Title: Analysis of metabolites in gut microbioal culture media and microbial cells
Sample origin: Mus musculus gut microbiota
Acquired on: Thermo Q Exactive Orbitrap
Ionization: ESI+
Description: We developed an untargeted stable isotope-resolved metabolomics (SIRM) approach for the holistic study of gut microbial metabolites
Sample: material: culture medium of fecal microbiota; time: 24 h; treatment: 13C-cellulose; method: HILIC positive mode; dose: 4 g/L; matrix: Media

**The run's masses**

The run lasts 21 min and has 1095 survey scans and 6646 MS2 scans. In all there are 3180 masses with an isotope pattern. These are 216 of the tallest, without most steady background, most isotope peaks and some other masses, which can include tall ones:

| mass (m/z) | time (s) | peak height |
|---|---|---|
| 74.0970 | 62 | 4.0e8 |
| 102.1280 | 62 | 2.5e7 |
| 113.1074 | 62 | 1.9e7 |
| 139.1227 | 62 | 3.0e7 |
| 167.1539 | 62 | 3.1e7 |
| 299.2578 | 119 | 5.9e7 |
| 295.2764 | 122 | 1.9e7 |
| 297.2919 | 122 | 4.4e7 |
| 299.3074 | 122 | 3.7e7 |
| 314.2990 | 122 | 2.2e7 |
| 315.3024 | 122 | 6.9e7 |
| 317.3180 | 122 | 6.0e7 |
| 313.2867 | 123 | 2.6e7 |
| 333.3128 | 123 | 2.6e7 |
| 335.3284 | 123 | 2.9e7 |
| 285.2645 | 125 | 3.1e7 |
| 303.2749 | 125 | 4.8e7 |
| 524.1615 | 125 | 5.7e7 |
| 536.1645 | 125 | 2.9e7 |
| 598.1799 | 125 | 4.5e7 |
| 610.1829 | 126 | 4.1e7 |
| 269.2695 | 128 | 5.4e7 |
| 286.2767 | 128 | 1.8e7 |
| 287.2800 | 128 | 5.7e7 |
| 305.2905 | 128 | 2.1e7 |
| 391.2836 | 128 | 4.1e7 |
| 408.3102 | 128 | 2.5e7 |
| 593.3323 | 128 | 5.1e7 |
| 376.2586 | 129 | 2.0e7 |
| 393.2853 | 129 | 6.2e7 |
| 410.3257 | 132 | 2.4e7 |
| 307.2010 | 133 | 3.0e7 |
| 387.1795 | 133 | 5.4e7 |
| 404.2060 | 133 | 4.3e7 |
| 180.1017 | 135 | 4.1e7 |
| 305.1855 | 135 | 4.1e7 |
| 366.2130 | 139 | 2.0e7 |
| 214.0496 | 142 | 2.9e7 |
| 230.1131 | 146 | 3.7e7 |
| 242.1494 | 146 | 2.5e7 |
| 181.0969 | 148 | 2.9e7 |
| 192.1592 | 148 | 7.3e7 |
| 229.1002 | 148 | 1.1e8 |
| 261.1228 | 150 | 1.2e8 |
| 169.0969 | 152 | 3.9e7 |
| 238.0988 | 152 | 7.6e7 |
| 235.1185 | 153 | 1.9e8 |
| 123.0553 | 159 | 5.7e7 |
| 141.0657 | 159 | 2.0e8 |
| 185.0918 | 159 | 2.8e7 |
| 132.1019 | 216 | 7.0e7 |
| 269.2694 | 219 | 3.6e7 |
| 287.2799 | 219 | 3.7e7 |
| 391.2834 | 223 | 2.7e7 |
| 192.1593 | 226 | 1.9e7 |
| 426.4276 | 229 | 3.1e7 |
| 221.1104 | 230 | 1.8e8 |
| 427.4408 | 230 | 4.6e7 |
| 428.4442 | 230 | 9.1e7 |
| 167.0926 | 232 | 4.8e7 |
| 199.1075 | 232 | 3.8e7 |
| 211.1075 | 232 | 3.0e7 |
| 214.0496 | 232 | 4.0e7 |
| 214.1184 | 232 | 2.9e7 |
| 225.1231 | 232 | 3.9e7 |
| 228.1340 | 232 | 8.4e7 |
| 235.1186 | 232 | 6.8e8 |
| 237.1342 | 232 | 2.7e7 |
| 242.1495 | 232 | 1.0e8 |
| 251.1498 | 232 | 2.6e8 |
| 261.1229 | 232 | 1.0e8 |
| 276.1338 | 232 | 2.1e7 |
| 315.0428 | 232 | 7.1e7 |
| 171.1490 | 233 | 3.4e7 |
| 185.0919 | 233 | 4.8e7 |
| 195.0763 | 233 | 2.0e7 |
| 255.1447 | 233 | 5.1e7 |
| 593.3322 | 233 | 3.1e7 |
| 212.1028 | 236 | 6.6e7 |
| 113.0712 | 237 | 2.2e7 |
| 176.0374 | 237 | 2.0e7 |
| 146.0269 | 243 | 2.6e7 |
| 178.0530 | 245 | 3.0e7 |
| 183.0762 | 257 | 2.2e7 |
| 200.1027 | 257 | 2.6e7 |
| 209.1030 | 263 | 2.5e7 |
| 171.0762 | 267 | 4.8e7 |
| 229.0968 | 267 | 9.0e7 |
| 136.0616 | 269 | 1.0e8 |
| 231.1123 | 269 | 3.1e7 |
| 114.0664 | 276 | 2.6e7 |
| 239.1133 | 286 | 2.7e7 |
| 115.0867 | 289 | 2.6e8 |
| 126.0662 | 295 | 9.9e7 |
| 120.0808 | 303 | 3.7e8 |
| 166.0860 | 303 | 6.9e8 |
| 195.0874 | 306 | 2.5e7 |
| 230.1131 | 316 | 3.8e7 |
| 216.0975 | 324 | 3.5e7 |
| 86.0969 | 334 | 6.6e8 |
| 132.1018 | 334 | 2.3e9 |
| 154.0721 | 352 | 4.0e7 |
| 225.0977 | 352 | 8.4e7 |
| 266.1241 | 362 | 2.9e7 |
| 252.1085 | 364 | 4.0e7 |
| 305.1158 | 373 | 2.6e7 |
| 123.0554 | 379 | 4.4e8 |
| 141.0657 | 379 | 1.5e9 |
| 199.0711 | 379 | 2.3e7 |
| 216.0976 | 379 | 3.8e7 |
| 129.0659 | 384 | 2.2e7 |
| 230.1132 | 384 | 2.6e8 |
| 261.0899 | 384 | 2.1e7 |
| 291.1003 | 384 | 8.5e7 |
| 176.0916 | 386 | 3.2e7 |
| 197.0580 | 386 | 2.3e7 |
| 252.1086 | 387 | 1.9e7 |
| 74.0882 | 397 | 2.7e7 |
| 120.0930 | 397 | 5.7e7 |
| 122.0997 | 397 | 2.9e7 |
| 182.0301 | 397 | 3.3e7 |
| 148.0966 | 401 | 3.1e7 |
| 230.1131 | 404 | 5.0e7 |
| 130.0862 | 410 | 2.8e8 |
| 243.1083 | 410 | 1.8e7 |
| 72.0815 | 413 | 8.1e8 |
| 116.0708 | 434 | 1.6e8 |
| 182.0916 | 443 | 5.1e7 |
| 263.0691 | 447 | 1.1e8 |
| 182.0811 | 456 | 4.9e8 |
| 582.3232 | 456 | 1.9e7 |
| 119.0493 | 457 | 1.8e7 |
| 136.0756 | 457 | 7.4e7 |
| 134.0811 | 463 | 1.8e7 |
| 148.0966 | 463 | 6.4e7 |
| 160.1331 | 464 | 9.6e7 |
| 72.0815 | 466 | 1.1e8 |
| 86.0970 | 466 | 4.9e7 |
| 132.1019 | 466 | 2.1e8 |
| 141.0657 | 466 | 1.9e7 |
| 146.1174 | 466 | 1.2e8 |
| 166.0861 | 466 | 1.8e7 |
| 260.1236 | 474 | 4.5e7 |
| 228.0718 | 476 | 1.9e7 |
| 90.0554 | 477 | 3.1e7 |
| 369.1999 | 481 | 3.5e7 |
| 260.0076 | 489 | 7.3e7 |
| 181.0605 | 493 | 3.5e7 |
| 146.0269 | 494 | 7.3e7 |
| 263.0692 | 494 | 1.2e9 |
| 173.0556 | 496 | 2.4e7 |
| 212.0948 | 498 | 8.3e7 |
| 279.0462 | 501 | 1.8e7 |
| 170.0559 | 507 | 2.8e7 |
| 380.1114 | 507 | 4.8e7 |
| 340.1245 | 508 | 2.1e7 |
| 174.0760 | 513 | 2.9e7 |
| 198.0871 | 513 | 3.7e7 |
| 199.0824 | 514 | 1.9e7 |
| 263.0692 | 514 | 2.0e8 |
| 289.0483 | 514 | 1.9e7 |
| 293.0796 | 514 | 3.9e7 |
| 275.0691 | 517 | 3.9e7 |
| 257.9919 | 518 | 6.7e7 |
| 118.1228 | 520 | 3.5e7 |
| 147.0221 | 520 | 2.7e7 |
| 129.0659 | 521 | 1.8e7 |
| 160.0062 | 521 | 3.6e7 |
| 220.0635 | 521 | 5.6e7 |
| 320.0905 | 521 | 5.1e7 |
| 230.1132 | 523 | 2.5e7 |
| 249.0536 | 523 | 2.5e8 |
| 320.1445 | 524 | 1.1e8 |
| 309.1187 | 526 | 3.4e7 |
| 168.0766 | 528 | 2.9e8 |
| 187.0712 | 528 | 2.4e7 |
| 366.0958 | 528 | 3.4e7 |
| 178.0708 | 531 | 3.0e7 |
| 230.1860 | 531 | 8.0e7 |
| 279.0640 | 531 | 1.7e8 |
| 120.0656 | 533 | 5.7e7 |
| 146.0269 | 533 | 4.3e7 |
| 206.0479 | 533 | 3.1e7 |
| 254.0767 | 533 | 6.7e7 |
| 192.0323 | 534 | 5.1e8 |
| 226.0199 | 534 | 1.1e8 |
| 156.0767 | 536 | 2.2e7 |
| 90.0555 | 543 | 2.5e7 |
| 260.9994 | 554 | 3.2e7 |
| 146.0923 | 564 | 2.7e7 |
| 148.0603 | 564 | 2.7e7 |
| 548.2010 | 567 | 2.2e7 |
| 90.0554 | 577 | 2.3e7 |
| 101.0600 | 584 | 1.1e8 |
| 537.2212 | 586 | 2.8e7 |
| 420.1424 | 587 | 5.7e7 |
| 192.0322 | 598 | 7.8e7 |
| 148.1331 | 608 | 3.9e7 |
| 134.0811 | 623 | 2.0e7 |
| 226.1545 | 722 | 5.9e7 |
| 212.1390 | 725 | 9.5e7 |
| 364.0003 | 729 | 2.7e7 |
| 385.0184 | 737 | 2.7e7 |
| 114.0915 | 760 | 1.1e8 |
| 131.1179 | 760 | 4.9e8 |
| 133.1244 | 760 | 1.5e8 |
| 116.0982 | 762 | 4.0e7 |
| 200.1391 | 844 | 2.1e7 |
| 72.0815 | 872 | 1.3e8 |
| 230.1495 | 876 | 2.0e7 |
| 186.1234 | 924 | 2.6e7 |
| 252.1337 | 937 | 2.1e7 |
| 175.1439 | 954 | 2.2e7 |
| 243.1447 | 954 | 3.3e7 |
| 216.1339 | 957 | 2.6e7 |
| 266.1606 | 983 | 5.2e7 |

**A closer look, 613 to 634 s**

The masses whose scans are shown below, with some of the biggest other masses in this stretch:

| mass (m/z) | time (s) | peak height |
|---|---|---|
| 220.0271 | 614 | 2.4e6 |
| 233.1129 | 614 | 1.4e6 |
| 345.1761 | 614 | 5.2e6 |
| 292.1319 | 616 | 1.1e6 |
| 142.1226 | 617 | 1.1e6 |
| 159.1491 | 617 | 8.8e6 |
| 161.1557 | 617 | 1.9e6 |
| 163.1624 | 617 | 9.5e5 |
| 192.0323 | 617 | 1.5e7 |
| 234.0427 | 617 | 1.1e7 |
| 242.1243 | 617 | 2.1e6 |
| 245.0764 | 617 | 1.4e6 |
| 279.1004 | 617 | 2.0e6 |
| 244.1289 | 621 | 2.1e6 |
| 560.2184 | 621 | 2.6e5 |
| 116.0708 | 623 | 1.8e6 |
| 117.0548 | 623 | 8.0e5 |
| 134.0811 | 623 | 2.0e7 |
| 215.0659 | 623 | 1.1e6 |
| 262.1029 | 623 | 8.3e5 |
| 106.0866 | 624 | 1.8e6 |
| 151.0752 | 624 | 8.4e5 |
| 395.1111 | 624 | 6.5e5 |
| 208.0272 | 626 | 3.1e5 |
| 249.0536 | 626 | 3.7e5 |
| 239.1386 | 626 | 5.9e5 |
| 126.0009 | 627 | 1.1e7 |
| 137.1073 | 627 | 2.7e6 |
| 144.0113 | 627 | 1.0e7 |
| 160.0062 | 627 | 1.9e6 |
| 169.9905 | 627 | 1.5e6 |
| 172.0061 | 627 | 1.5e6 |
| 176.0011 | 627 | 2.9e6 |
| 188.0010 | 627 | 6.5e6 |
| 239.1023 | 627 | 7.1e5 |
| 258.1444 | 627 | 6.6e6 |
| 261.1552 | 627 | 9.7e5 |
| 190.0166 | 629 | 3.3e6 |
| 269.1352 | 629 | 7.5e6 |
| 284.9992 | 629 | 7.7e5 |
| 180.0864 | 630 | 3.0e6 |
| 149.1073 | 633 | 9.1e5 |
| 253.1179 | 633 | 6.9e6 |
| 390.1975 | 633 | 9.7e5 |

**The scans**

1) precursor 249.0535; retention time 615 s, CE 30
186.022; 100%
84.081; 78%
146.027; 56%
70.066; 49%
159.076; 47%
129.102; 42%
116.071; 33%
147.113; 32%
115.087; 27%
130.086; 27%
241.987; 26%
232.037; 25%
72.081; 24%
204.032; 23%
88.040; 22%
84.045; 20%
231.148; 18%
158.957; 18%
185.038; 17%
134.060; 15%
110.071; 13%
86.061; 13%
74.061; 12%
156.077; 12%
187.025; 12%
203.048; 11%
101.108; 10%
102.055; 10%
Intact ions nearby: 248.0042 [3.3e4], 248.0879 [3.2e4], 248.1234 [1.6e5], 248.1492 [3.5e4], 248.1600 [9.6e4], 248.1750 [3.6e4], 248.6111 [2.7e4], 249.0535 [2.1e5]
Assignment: Composition C8H13N2O5S+; not identified further. Estimated probability 0.93. Likely class: Carboxylic acids and derivatives.

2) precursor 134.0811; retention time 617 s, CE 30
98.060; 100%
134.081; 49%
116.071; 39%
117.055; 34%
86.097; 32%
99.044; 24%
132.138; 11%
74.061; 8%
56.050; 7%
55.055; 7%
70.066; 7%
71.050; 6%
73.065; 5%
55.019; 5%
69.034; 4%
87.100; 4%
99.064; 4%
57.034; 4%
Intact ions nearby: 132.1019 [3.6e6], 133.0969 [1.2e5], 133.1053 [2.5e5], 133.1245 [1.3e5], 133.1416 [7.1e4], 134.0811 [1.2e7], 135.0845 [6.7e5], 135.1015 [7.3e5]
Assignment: Likely formula C5H11NO3 ([M+H]+, ion C5H12NO3+). Estimated probability 0.94. Likely class: Carboxylic acids and derivatives.
Chance of each structure for C5H11NO3 [M+H]+:
5-amino-4-hydroxypentanoic acid, NCC(O)CCC(=O)O 9%
4-amino-5-hydroxypentanoic acid, NC(CO)CCC(=O)O 5%
something else 86%

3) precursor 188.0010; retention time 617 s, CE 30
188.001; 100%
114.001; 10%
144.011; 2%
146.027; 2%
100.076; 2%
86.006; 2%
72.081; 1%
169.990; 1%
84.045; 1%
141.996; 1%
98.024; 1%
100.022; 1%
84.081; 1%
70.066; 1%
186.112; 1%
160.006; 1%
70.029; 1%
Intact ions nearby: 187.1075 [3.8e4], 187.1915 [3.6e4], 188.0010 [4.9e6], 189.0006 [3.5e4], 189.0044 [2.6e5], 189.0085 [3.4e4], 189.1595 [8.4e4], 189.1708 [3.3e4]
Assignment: Best ion formula, uncertain: C6H6NO4S+. Estimated probability 0.81.

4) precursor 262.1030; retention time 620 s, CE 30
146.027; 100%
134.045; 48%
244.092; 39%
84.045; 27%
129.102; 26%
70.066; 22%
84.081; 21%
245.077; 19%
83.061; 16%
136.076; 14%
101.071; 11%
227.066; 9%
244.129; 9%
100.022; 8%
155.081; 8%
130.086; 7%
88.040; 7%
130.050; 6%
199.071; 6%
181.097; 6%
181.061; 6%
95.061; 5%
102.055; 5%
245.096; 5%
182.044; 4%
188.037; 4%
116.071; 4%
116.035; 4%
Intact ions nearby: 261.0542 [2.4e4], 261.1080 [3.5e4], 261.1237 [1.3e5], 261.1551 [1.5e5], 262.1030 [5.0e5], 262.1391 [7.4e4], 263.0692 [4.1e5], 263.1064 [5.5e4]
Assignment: Mass differences fit NH3 to 245.077, H2O to 244.092. Composition C9H16N3O6+; not identified further. Estimated probability 0.99. Likely class: Carboxylic acids and derivatives.

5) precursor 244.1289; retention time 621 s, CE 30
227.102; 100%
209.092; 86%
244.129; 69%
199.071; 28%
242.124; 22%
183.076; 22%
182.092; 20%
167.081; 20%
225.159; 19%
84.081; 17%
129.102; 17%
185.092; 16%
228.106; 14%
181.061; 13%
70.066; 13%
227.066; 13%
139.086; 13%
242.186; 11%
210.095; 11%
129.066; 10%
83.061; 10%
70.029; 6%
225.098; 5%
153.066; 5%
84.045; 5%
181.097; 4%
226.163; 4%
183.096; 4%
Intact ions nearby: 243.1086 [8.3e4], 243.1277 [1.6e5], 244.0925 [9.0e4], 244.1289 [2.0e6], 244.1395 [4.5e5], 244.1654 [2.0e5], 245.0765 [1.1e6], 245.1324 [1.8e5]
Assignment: Best ion formula, uncertain: C10H18N3O4+. Estimated probability 0.79.

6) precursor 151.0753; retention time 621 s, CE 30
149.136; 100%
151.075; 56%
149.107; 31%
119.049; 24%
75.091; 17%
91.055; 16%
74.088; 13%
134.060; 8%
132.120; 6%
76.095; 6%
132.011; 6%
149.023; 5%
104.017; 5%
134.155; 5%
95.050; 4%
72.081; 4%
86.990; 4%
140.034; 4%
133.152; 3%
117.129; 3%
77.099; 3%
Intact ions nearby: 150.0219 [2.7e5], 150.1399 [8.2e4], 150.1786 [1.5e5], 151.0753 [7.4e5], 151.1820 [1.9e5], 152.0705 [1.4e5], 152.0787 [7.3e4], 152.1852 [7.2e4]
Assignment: Mass differences fit CH4O to 119.049, C2H4O2 to 91.055. Best ion formula, uncertain: C9H11O2+. Much of the strong signal is not assigned to this ion.

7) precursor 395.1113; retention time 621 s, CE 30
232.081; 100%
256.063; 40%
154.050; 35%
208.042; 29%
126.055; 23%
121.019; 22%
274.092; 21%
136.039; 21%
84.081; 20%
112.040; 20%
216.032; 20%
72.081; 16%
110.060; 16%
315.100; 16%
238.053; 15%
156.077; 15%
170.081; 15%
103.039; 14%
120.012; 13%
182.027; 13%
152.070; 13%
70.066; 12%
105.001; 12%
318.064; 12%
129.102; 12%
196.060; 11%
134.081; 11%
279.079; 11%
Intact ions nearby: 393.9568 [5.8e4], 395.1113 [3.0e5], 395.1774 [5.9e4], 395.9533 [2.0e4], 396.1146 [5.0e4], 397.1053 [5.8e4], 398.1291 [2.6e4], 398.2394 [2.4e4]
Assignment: Low-mass fragments fit 112.040 C5H6NO2+, 103.039 C4H7O3+, 84.081 C5H10N+, 72.081 C4H10N+. Formula candidates: C14H23N2O9S+, score 0.58. Top candidate: [M+H]+ of C14H22N2O9S. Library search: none.

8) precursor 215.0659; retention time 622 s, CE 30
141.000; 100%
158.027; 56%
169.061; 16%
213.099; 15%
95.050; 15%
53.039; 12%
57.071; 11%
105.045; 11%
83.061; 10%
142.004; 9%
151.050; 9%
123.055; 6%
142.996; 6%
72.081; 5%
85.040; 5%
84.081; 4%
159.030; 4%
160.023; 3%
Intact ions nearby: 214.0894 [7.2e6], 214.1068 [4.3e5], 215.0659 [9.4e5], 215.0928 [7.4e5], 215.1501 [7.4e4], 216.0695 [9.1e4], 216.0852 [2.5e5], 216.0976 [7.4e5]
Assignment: Likely formula C8H10N2O5 ([M+H]+, ion C8H11N2O5+). Much of the strong signal is not assigned to this ion. The spectrum may be mixed.

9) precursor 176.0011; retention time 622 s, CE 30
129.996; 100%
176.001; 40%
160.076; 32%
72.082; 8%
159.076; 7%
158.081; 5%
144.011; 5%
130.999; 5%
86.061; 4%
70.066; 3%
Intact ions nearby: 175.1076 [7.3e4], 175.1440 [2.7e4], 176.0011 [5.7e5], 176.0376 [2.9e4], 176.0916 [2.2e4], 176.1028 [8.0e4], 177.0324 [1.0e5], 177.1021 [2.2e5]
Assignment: Likely formula C5H5NO4S ([M+H]+, ion C5H6NO4S+). Estimated probability 0.96.
Chance of each structure for C5H5NO4S [M+H]+:
4,5-dihydro-1,3-thiazole-2,4-dicarboxylic acid, O=C(O)C1=NC(C(=O)O)CS1 48%
something else 52%

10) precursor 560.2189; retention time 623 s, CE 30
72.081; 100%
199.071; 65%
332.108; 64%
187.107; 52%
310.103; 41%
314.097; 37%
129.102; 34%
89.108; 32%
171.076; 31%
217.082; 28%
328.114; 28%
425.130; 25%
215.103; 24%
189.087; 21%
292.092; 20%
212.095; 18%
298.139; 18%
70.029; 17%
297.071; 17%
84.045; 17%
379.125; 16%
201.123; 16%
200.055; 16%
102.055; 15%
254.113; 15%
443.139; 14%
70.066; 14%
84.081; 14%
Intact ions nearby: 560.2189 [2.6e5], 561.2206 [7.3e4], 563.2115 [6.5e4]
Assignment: Likely formula C22H33N5O12 ([M+H]+, ion C22H34N5O12+). Estimated probability 0.85.

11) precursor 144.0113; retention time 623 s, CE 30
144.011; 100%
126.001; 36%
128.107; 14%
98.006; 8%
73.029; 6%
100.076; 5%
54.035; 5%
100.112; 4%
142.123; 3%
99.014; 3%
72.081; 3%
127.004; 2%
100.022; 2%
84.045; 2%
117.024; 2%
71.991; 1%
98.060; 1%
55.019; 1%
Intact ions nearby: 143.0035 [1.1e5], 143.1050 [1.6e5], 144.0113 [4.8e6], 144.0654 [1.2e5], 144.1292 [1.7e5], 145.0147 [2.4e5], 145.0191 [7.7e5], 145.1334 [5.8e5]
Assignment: Elutes with scan 3, whose fragments include this mass, so it may be a piece broken off in the ion source. Going by this scan only: Mass differences fit H2O to 126.001, CH2O2 to 98.006. Best ion formula, uncertain: C5H6NO2S+. Estimated probability 0.79.

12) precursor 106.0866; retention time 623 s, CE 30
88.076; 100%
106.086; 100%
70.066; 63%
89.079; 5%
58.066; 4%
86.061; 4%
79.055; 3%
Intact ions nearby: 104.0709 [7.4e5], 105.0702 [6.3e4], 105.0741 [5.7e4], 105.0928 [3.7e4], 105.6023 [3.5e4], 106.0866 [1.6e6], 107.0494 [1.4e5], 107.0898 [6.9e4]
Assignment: [M+H]+, C4H11NO2, C(O)CNCCO, Diethanolamine [level 2]. (Organonitrogen compounds)

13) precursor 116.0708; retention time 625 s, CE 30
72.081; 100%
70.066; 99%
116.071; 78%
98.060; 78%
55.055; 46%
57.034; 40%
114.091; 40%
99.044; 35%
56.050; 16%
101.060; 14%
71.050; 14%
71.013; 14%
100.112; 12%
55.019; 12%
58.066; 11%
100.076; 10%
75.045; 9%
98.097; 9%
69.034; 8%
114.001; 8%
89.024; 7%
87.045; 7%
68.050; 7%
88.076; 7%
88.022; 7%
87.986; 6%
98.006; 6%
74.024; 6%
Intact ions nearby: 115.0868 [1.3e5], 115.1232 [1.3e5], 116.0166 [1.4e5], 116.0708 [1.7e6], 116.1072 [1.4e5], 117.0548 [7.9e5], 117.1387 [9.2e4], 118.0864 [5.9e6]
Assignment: Composition C5H10NO2+; not identified further. Estimated probability 1.00.

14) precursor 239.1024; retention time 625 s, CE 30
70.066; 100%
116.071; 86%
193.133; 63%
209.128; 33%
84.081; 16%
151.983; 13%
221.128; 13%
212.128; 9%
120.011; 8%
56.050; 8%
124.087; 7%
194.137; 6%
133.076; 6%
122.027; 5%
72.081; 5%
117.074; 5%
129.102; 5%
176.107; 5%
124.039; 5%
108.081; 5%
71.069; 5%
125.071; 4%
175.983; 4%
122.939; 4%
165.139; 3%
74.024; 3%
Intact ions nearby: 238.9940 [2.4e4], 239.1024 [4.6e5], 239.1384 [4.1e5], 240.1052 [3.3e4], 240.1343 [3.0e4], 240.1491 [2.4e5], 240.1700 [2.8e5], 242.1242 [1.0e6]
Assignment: Low-mass fragments fit 133.076 C8H9N2+, 116.071 C5H10NO2+, 84.081 C5H10N+, 70.066 C4H8N+, 56.050 C3H6N+. No confident formula. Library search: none. The spectrum may be mixed.

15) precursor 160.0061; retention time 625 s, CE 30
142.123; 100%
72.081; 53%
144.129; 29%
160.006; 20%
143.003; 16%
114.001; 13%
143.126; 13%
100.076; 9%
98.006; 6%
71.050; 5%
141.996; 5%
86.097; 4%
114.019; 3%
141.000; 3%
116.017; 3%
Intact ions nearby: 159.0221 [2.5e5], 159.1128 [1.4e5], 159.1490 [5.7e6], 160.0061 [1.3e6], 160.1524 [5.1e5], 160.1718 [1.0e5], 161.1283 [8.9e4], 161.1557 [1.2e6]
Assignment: Mass differences fit CH2O2 to 114.001. Composition C5H6NO3S+; not identified further. Another ion of the same compound would help confirm this. Much of the strong signal is not assigned to this ion.

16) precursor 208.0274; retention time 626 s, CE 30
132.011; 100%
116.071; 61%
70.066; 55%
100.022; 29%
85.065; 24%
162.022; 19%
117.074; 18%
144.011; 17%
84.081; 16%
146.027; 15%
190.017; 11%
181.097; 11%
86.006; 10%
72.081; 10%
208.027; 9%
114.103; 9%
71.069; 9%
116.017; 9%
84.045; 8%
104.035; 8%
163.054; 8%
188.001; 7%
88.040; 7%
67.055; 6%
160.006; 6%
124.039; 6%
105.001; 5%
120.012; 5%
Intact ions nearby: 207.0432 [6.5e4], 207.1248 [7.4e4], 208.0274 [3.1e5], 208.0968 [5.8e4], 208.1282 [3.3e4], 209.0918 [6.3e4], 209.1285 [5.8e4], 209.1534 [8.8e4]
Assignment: Best ion formula, uncertain: C6H10NO5S+. Estimated probability 0.84. Likely class: Carboxylic acids and derivatives.

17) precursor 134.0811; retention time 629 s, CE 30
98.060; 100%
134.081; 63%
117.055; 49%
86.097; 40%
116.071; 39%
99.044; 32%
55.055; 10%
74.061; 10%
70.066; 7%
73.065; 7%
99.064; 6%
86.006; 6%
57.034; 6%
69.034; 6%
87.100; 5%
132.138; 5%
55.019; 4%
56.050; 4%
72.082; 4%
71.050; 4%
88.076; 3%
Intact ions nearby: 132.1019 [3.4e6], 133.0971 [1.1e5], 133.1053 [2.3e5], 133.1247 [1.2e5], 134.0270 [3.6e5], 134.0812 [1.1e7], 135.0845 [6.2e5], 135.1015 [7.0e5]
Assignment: Likely formula C5H11NO3 ([M+H]+, ion C5H12NO3+). Estimated probability 0.98. Likely class: Carboxylic acids and derivatives.
Chance of each structure for C5H11NO3 [M+H]+:
5-amino-3-hydroxypentanoic acid, NCCC(O)CC(=O)O 18%
4-amino-4-hydroxy-3-methylbutanoic acid, CC(CC(=O)O)C(N)O 5%
something else 77%

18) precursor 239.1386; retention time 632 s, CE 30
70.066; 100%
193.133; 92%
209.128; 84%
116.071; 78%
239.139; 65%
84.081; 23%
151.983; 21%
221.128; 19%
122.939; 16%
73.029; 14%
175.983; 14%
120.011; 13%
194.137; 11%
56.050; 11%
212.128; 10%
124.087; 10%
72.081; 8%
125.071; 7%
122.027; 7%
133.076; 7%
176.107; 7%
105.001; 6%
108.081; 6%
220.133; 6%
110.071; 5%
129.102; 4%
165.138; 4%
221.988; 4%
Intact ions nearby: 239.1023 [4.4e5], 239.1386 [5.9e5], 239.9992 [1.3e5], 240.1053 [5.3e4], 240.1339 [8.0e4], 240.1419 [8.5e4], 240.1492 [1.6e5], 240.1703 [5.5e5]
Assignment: Composition C12H19N2O3+; not identified further. Estimated probability 0.98. Likely class: Carboxylic acids and derivatives.

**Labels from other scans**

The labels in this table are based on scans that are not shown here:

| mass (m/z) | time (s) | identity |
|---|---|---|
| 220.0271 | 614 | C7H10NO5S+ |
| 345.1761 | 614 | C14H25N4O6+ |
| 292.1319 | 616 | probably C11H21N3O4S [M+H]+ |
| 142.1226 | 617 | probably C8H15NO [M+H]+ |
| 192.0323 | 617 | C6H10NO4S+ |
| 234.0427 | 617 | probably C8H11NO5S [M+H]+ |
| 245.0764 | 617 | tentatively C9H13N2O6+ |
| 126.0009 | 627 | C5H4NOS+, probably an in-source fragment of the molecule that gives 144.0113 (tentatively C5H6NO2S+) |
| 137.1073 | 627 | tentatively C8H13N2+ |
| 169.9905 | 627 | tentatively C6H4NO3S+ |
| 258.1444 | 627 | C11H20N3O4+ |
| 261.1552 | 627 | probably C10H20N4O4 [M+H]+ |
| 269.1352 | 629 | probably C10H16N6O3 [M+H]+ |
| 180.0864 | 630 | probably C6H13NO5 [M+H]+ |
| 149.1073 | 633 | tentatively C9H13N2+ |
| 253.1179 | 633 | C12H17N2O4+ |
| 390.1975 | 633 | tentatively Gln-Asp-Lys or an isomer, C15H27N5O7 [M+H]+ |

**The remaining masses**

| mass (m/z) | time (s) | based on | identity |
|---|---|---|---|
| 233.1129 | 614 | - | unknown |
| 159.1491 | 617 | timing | probably [M+NH4]+ of the molecule that gives 142.1226 (C8H15NO) |
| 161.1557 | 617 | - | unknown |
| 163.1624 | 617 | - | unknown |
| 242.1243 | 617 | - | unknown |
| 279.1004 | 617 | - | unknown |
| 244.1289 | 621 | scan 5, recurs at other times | tentatively C10H18N3O4+ (perhaps background, or a peak's tail) |
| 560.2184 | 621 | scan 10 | probably C22H33N5O12 [M+H]+ |
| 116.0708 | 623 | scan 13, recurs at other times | C5H10NO2+ (perhaps background, or a peak's tail) |
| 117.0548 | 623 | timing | probably [M+H-NH3]+ of the molecule that gives 134.0811 (C5H11NO3) |
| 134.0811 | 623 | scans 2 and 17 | probably C5H11NO3 [M+H]+ |
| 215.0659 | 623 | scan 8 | probably C8H10N2O5 [M+H]+ (the spectrum may be mixed) |
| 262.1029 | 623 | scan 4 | C9H16N3O6+ |
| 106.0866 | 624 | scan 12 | putatively Diethanolamine, C4H11NO2 [M+H]+, usually a lab contaminant |
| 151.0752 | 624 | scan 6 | tentatively C9H11O2+ (the spectrum may be mixed) |
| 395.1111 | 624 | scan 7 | unknown |
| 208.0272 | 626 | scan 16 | tentatively C6H10NO5S+ |
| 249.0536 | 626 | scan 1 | C8H13N2O5S+ |
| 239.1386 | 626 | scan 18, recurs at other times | C12H19N2O3+ (perhaps background, or a peak's tail) |
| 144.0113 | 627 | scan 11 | tentatively C5H6NO2S+ |
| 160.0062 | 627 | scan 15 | probably C5H6NO3S+ (the spectrum may be mixed) |
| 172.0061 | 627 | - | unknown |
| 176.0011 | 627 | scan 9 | probably C5H5NO4S [M+H]+ |
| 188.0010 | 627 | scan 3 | tentatively C6H6NO4S+ |
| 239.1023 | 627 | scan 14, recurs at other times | unknown (perhaps background, or a peak's tail) |
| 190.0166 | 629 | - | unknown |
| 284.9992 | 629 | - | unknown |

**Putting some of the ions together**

- At 617 s, 2 masses probably come from one molecule, C8H15NO: 142.1226 [M+H]+ and 159.1491 [M+NH4]+.
- At 623 s, 2 masses probably come from one molecule, C5H11NO3: 134.0811 [M+H]+ and 117.0548 [M+H-NH3]+.